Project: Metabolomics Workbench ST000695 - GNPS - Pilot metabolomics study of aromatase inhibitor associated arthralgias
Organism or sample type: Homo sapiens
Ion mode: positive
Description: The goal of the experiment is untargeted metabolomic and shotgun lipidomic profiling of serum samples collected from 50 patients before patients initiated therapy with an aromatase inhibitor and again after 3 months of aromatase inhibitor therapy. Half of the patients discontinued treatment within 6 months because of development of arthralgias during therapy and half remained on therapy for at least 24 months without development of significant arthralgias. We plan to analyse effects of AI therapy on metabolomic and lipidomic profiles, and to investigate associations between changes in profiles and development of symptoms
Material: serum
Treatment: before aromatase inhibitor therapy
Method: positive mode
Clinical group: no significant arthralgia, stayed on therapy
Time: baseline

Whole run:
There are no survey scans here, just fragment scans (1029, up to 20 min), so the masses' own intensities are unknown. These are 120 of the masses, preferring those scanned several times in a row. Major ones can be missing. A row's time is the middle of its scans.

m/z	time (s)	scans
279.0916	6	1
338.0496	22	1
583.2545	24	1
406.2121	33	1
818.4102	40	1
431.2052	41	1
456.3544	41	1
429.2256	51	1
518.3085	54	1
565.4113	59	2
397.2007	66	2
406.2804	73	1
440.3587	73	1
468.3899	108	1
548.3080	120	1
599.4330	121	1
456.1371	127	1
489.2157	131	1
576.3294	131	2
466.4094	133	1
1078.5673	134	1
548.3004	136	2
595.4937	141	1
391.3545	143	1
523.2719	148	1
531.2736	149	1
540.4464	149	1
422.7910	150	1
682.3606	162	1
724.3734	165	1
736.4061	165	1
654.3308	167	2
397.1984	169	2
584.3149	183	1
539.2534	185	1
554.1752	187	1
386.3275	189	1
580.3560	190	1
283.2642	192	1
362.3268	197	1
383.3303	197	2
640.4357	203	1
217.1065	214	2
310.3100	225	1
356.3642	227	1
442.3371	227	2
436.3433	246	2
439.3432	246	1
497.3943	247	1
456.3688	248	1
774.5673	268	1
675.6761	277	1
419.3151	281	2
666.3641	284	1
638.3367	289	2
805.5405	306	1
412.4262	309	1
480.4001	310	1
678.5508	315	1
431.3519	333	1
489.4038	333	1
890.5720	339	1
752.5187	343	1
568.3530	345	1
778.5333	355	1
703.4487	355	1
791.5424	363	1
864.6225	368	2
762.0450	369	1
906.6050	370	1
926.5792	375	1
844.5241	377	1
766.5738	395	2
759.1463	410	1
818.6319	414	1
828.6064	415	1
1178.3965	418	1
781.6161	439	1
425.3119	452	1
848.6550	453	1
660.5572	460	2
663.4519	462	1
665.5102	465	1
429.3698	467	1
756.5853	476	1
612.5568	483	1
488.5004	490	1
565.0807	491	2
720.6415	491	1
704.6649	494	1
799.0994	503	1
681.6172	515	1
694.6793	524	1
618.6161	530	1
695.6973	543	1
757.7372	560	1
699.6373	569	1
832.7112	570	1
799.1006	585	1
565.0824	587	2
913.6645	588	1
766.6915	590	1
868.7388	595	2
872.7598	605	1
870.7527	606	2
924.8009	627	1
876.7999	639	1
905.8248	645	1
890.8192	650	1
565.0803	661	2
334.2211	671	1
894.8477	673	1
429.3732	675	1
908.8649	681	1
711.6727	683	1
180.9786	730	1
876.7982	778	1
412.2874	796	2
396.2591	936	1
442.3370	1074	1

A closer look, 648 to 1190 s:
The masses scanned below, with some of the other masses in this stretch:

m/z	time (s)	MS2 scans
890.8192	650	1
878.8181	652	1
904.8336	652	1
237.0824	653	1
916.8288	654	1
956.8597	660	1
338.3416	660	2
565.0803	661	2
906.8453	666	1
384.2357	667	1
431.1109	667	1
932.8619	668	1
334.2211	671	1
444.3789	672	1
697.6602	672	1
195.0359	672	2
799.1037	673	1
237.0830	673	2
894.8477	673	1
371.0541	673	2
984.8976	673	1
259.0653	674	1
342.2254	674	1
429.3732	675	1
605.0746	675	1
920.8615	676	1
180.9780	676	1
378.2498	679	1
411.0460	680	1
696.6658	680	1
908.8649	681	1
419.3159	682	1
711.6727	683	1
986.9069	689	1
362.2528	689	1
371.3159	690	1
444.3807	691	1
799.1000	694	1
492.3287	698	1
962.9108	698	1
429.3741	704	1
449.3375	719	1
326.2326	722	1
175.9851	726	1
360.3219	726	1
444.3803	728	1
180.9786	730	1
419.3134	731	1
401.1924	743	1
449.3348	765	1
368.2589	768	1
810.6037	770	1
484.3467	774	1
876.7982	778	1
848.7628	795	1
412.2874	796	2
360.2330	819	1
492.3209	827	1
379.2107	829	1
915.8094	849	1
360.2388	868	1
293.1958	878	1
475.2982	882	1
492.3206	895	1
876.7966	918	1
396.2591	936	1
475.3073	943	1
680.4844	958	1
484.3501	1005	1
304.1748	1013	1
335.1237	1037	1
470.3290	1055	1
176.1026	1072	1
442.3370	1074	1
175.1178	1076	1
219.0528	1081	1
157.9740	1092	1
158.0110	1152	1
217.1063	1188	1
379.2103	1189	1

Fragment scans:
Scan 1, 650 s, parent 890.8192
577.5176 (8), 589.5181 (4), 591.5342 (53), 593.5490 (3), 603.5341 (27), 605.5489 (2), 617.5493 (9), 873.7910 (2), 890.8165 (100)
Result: [M+NH4]+ of TG 53:2, C56H104O6 (rule-based lipid annotation).

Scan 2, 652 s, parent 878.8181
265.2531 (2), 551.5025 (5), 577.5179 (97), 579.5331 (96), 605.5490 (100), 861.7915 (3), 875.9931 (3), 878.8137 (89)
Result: Lipid: TG 52:1 (C55H104O6, [M+NH4]+).

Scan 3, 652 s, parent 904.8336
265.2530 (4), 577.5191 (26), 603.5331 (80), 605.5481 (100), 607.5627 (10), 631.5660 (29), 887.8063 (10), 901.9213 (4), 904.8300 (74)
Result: Assigned ions: 605.5481 C39H73O4+, 603.5331 C39H71O4+. Level 3: TG 54:2 | C57H106O6 | [M+NH4]+.

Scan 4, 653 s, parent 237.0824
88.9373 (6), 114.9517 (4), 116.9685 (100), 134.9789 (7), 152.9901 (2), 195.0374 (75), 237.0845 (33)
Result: Likely inorganic or metal-containing ion. Estimated probability 0.93.

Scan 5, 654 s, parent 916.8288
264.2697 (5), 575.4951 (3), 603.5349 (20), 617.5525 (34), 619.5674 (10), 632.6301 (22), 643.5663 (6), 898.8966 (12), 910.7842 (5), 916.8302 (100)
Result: Assigned ions: 617.5525 C40H73O4+, 603.5349 C39H71O4+. Level 3: TG 55:3 | C58H106O6 | [M+NH4]+.

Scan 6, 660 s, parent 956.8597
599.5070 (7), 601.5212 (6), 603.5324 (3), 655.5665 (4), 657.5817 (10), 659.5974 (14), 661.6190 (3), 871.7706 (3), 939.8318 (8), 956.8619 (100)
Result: Composition C61H114NO6+; not identified further. Estimated probability 1.00.

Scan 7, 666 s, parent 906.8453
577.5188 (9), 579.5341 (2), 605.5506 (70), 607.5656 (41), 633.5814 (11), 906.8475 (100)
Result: Level 3: TG 54:1 | C57H108O6 | [M+NH4]+.

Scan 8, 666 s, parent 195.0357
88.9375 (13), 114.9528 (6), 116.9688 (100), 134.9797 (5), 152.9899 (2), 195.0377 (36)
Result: Likely inorganic or metal-containing ion. Estimated probability 0.80.

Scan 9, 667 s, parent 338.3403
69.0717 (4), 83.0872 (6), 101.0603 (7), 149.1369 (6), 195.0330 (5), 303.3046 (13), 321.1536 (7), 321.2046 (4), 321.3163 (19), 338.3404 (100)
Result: Neutral losses: NH3 to 321.3163, H2O + NH3 to 303.3046. Fragments: 321.3163 C22H41O+, 303.3046 C22H39+. Composition C22H44NO+; not identified further.

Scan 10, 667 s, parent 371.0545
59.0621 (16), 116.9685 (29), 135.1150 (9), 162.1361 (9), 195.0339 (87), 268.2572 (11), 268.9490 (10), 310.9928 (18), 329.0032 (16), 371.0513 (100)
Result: Likely metal adduct ion. This scan alone may not settle the call. Estimated probability 0.74.

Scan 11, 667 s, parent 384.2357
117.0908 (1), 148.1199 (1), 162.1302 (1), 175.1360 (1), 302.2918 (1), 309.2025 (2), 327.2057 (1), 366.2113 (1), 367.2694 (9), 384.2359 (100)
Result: Neutral losses: C2H5NO2 to 309.2025. Composition C18H35NNaO6+; not identified further. Another ion of the same compound would help confirm this.

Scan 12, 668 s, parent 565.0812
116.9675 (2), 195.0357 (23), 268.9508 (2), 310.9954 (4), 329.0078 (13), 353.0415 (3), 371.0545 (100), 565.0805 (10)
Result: Tentative formulas, best first: C27H22N2O8PS+, score 0.10.

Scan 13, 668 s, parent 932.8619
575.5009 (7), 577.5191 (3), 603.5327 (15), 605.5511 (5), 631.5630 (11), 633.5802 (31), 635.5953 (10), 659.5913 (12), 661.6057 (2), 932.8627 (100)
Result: [M+NH4]+ of TG 56:2, C59H110O6 (rule-based lipid annotation).

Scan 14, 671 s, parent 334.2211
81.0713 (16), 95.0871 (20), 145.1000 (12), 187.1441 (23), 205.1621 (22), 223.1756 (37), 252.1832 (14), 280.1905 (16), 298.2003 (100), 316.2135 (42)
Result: Neutral losses: 2 H2O to 298.2003, 3 H2O to 280.1905.

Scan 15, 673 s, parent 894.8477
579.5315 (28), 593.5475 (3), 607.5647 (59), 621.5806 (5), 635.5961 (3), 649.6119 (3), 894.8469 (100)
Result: triacylglycerol; TG 53:0; C56H108O6; [M+NH4]+.

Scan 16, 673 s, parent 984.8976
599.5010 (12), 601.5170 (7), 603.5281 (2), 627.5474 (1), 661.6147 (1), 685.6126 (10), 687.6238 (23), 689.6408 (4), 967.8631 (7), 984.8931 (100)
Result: Assigned ions: 685.6126 C45H81O4+, 601.5170 C39H69O4+, 599.5010 C39H67O4+. Lipid: TG 60:4 (C63H114O6, [M+NH4]+).

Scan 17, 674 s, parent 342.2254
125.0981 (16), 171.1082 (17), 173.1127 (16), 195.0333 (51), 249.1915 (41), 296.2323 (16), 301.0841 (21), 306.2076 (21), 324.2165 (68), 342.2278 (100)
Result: Neutral losses: H2O to 324.2165. Tentative composition C18H32NO5+. May be an in-source fragment.

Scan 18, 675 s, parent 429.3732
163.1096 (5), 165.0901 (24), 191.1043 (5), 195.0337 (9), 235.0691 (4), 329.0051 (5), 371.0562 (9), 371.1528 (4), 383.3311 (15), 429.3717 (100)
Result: Neutral losses: C2H6O to 383.3311. Composition C29H49O2+; not identified further. This scan alone may not settle the call.

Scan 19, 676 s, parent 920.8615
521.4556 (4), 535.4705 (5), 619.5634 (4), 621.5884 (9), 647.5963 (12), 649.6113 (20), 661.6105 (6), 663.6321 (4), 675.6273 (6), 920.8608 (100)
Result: [M+NH4]+ of TG 55:1, C58H110O6 (rule-based lipid annotation).

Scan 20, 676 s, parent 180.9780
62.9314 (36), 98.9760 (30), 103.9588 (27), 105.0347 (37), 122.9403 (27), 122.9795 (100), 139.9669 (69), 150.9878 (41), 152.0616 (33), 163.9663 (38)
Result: Likely inorganic or metal-containing ion. Estimated probability 0.80.

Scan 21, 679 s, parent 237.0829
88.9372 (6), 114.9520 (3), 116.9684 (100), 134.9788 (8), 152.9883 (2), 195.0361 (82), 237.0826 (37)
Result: Likely inorganic or metal-containing ion. Estimated probability 0.93.

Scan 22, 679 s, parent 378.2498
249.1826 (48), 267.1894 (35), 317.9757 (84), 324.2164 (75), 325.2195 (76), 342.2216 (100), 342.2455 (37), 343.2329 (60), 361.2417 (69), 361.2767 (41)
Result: Unknown.

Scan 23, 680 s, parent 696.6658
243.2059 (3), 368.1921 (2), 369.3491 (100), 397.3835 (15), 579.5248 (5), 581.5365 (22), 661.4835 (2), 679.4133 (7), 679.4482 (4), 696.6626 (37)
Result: [M+NH4]+ of CE 20:1, C47H82O2 (rule-based lipid annotation).

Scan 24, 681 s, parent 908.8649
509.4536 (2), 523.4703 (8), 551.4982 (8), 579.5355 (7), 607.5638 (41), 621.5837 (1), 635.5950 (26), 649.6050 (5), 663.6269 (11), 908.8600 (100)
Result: Lipid: TG 54:0 (C57H110O6, [M+NH4]+).

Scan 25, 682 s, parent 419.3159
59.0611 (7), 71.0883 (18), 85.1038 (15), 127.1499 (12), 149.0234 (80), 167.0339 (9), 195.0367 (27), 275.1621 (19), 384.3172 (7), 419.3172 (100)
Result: Fragment formulas: 167.0339 C8H7O4+, 149.0234 C8H5O3+. C26H43O4+; most likely C26H42O4 as [M+H]+. No structure assigned.

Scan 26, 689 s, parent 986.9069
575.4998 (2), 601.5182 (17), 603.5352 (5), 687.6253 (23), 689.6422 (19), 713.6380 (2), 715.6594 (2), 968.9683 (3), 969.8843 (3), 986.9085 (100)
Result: Level 3: TG 60:3 | C63H116O6 | [M+NH4]+.

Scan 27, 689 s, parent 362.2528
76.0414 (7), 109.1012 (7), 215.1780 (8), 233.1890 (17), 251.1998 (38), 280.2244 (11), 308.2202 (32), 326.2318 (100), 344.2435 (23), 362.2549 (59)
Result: C18H36NO6+; most likely C18H35NO6 as [M+H]+. No structure assigned. Estimated probability 0.99.
Possible structures for C18H35NO6 [M+H]+ (probability): O=C(O)CNC(=O)CCCCCCCC(O)C(O)CCCCCCO (in silico): 19%; not listed: 81%

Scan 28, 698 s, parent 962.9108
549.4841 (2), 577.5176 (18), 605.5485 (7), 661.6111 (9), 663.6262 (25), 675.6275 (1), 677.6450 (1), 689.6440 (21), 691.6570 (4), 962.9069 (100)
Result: [M+NH4]+ of TG 58:1, C61H116O6 (rule-based lipid annotation).

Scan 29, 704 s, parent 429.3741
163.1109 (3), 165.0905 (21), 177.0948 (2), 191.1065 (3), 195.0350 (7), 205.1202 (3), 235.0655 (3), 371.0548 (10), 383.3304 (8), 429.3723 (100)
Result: Peaks explained: 383.3304 C27H43O+, 165.0905 C10H13O2+, 163.1109 C11H15O+. C29H49O2+; most likely C29H48O2 as [M+H]+. No structure assigned. Estimated probability 0.81.
Possible structures for C29H48O2 [M+H]+ (probability): Cc1c(C)c2c(c(C)c1O)CCC(C)(C=CCC(C)CCCC(C)CCCC(C)C)O2: 25%; C=C(C)C(CCC(C)CCCC(C)C)CCC1(C)CCc2c(C)c(O)c(C)c(C)c2O1: 3%; not listed: 72%

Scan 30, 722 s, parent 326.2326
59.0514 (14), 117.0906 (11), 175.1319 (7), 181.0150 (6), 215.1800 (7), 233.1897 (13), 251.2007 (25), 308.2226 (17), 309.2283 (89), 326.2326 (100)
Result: Assigned product ions: 308.2226 C18H30NO3+, 251.2007 C16H27O2+, 233.1897 C16H25O+, 117.0906 C6H13O2+. Composition C18H32NO4+; not identified further. Estimated probability 0.97.

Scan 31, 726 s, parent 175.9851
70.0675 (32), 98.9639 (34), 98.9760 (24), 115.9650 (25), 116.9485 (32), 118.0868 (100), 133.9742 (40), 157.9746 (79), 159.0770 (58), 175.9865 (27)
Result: Likely inorganic or metal-containing ion. Estimated probability 0.80.

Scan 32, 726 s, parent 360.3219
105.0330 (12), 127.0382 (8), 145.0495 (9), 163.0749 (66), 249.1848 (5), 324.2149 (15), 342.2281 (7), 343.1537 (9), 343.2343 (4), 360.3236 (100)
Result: Tentative composition C22H43NNaO+. Another ion of the same compound would help confirm this.

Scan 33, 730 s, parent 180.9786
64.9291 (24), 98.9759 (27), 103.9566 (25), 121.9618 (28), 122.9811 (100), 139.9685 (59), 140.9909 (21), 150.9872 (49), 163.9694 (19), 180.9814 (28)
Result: Likely inorganic or metal-containing ion. Estimated probability 0.80.

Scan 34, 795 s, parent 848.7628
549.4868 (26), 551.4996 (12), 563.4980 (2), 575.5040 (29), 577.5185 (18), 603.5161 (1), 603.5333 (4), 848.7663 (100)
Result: Fragment formulas: 603.5333 C39H71O4+, 577.5185 C37H69O4+, 575.5040 C37H67O4+, 549.4868 C35H65O4+. Tentative composition C53H102NO6+.

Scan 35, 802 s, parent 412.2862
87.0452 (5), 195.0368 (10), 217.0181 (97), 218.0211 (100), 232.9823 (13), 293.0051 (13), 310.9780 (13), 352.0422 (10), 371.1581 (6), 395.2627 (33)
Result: Neutral losses: NH3 to 395.2627. Fragments with one fitting formula: 87.0452 C4H7O2+.

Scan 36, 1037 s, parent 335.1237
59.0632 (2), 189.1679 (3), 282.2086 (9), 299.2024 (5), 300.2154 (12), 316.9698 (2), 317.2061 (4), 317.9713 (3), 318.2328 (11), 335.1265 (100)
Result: Tentative composition C16H19N2O6+. The call may need more than this one scan.

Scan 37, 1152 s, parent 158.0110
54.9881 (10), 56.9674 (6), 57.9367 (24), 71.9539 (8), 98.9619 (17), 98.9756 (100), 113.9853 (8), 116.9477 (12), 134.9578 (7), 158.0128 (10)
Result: Likely inorganic or metal-containing ion. Estimated probability 0.80.

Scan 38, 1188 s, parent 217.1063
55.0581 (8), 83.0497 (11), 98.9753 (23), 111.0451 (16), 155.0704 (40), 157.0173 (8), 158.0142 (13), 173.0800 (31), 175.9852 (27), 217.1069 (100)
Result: Likely Lactone G (AA-DEG), O=C1CCCCC(=O)OCCOCCO1 or a close isomer (C10H16O5, [M+H]+). Estimated probability 0.80.
Possible structures (probability): Lactone G (AA-DEG), O=C1CCCCC(=O)OCCOCCO1 as [M+H]+: 34%; bis(2-hydroxyethyl) hexanedioate, O=C(CCCCC(=O)OCCO)OCCO as [M+H-H2O]+: 7%; not listed: 59%

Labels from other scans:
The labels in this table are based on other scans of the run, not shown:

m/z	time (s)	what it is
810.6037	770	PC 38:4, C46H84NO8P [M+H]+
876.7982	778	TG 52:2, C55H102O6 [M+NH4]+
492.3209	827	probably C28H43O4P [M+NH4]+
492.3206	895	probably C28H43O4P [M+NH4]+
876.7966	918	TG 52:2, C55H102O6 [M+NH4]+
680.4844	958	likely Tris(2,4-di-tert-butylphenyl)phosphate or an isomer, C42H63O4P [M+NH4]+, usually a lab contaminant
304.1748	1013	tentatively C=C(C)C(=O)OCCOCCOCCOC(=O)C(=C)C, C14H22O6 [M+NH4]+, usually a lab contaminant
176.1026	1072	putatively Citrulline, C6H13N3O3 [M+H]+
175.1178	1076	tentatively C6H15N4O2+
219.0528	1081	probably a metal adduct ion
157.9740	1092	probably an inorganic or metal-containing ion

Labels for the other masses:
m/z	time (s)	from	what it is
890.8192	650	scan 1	TG 53:2, C56H104O6 [M+NH4]+
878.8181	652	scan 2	TG 52:1, C55H104O6 [M+NH4]+
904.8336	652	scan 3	TG 54:2, C57H106O6 [M+NH4]+
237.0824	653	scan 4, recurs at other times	probably an inorganic or metal-containing ion (perhaps background, or a peak's tail)
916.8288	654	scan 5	TG 55:3, C58H106O6 [M+NH4]+
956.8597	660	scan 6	C61H114NO6+
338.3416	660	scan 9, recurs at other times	probably C22H44NO+ (perhaps background, or a peak's tail)
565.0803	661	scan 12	unlabelled
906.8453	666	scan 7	TG 54:1, C57H108O6 [M+NH4]+
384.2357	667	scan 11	probably C18H35NNaO6+
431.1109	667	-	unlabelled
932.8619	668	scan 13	TG 56:2, C59H110O6 [M+NH4]+
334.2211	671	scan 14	unlabelled
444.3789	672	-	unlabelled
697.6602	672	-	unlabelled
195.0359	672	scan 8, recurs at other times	probably an inorganic or metal-containing ion (perhaps background, or a peak's tail)
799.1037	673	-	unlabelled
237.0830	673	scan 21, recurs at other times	probably an inorganic or metal-containing ion (perhaps background, or a peak's tail)
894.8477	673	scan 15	TG 53:0, C56H108O6 [M+NH4]+
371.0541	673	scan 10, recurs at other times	probably a metal adduct ion (perhaps background, or a peak's tail)
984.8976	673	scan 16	TG 60:4, C63H114O6 [M+NH4]+
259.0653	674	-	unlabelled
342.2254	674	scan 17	tentatively C18H32NO5+
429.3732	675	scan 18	probably C29H49O2+
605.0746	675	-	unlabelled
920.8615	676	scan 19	TG 55:1, C58H110O6 [M+NH4]+
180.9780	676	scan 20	probably an inorganic or metal-containing ion
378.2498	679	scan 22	unlabelled
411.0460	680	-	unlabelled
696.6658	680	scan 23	CE 20:1, C47H82O2 [M+NH4]+
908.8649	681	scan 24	TG 54:0, C57H110O6 [M+NH4]+
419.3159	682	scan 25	probably C26H42O4 [M+H]+
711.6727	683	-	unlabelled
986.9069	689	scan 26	TG 60:3, C63H116O6 [M+NH4]+
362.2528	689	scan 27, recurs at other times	probably C18H35NO6 [M+H]+ (perhaps background, or a peak's tail)
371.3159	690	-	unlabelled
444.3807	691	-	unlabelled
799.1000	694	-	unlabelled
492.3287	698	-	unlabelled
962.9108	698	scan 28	TG 58:1, C61H116O6 [M+NH4]+
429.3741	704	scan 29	probably C29H48O2 [M+H]+
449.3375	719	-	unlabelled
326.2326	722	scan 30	C18H32NO4+
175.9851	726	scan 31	probably an inorganic or metal-containing ion
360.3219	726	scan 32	tentatively C22H43NNaO+
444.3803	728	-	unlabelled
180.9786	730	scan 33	probably an inorganic or metal-containing ion
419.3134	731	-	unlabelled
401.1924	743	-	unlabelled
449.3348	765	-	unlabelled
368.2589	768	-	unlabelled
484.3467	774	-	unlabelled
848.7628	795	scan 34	tentatively C53H102NO6+
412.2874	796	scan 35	unlabelled
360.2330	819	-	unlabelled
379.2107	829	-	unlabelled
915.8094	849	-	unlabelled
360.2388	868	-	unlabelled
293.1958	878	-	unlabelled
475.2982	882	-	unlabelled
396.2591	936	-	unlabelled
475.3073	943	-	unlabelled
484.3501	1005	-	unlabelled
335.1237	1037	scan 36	tentatively C16H19N2O6+
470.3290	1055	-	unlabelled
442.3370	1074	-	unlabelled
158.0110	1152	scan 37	probably an inorganic or metal-containing ion
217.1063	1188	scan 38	likely Lactone G (AA-DEG) or an isomer, C10H16O5 [M+H]+, usually a lab contaminant
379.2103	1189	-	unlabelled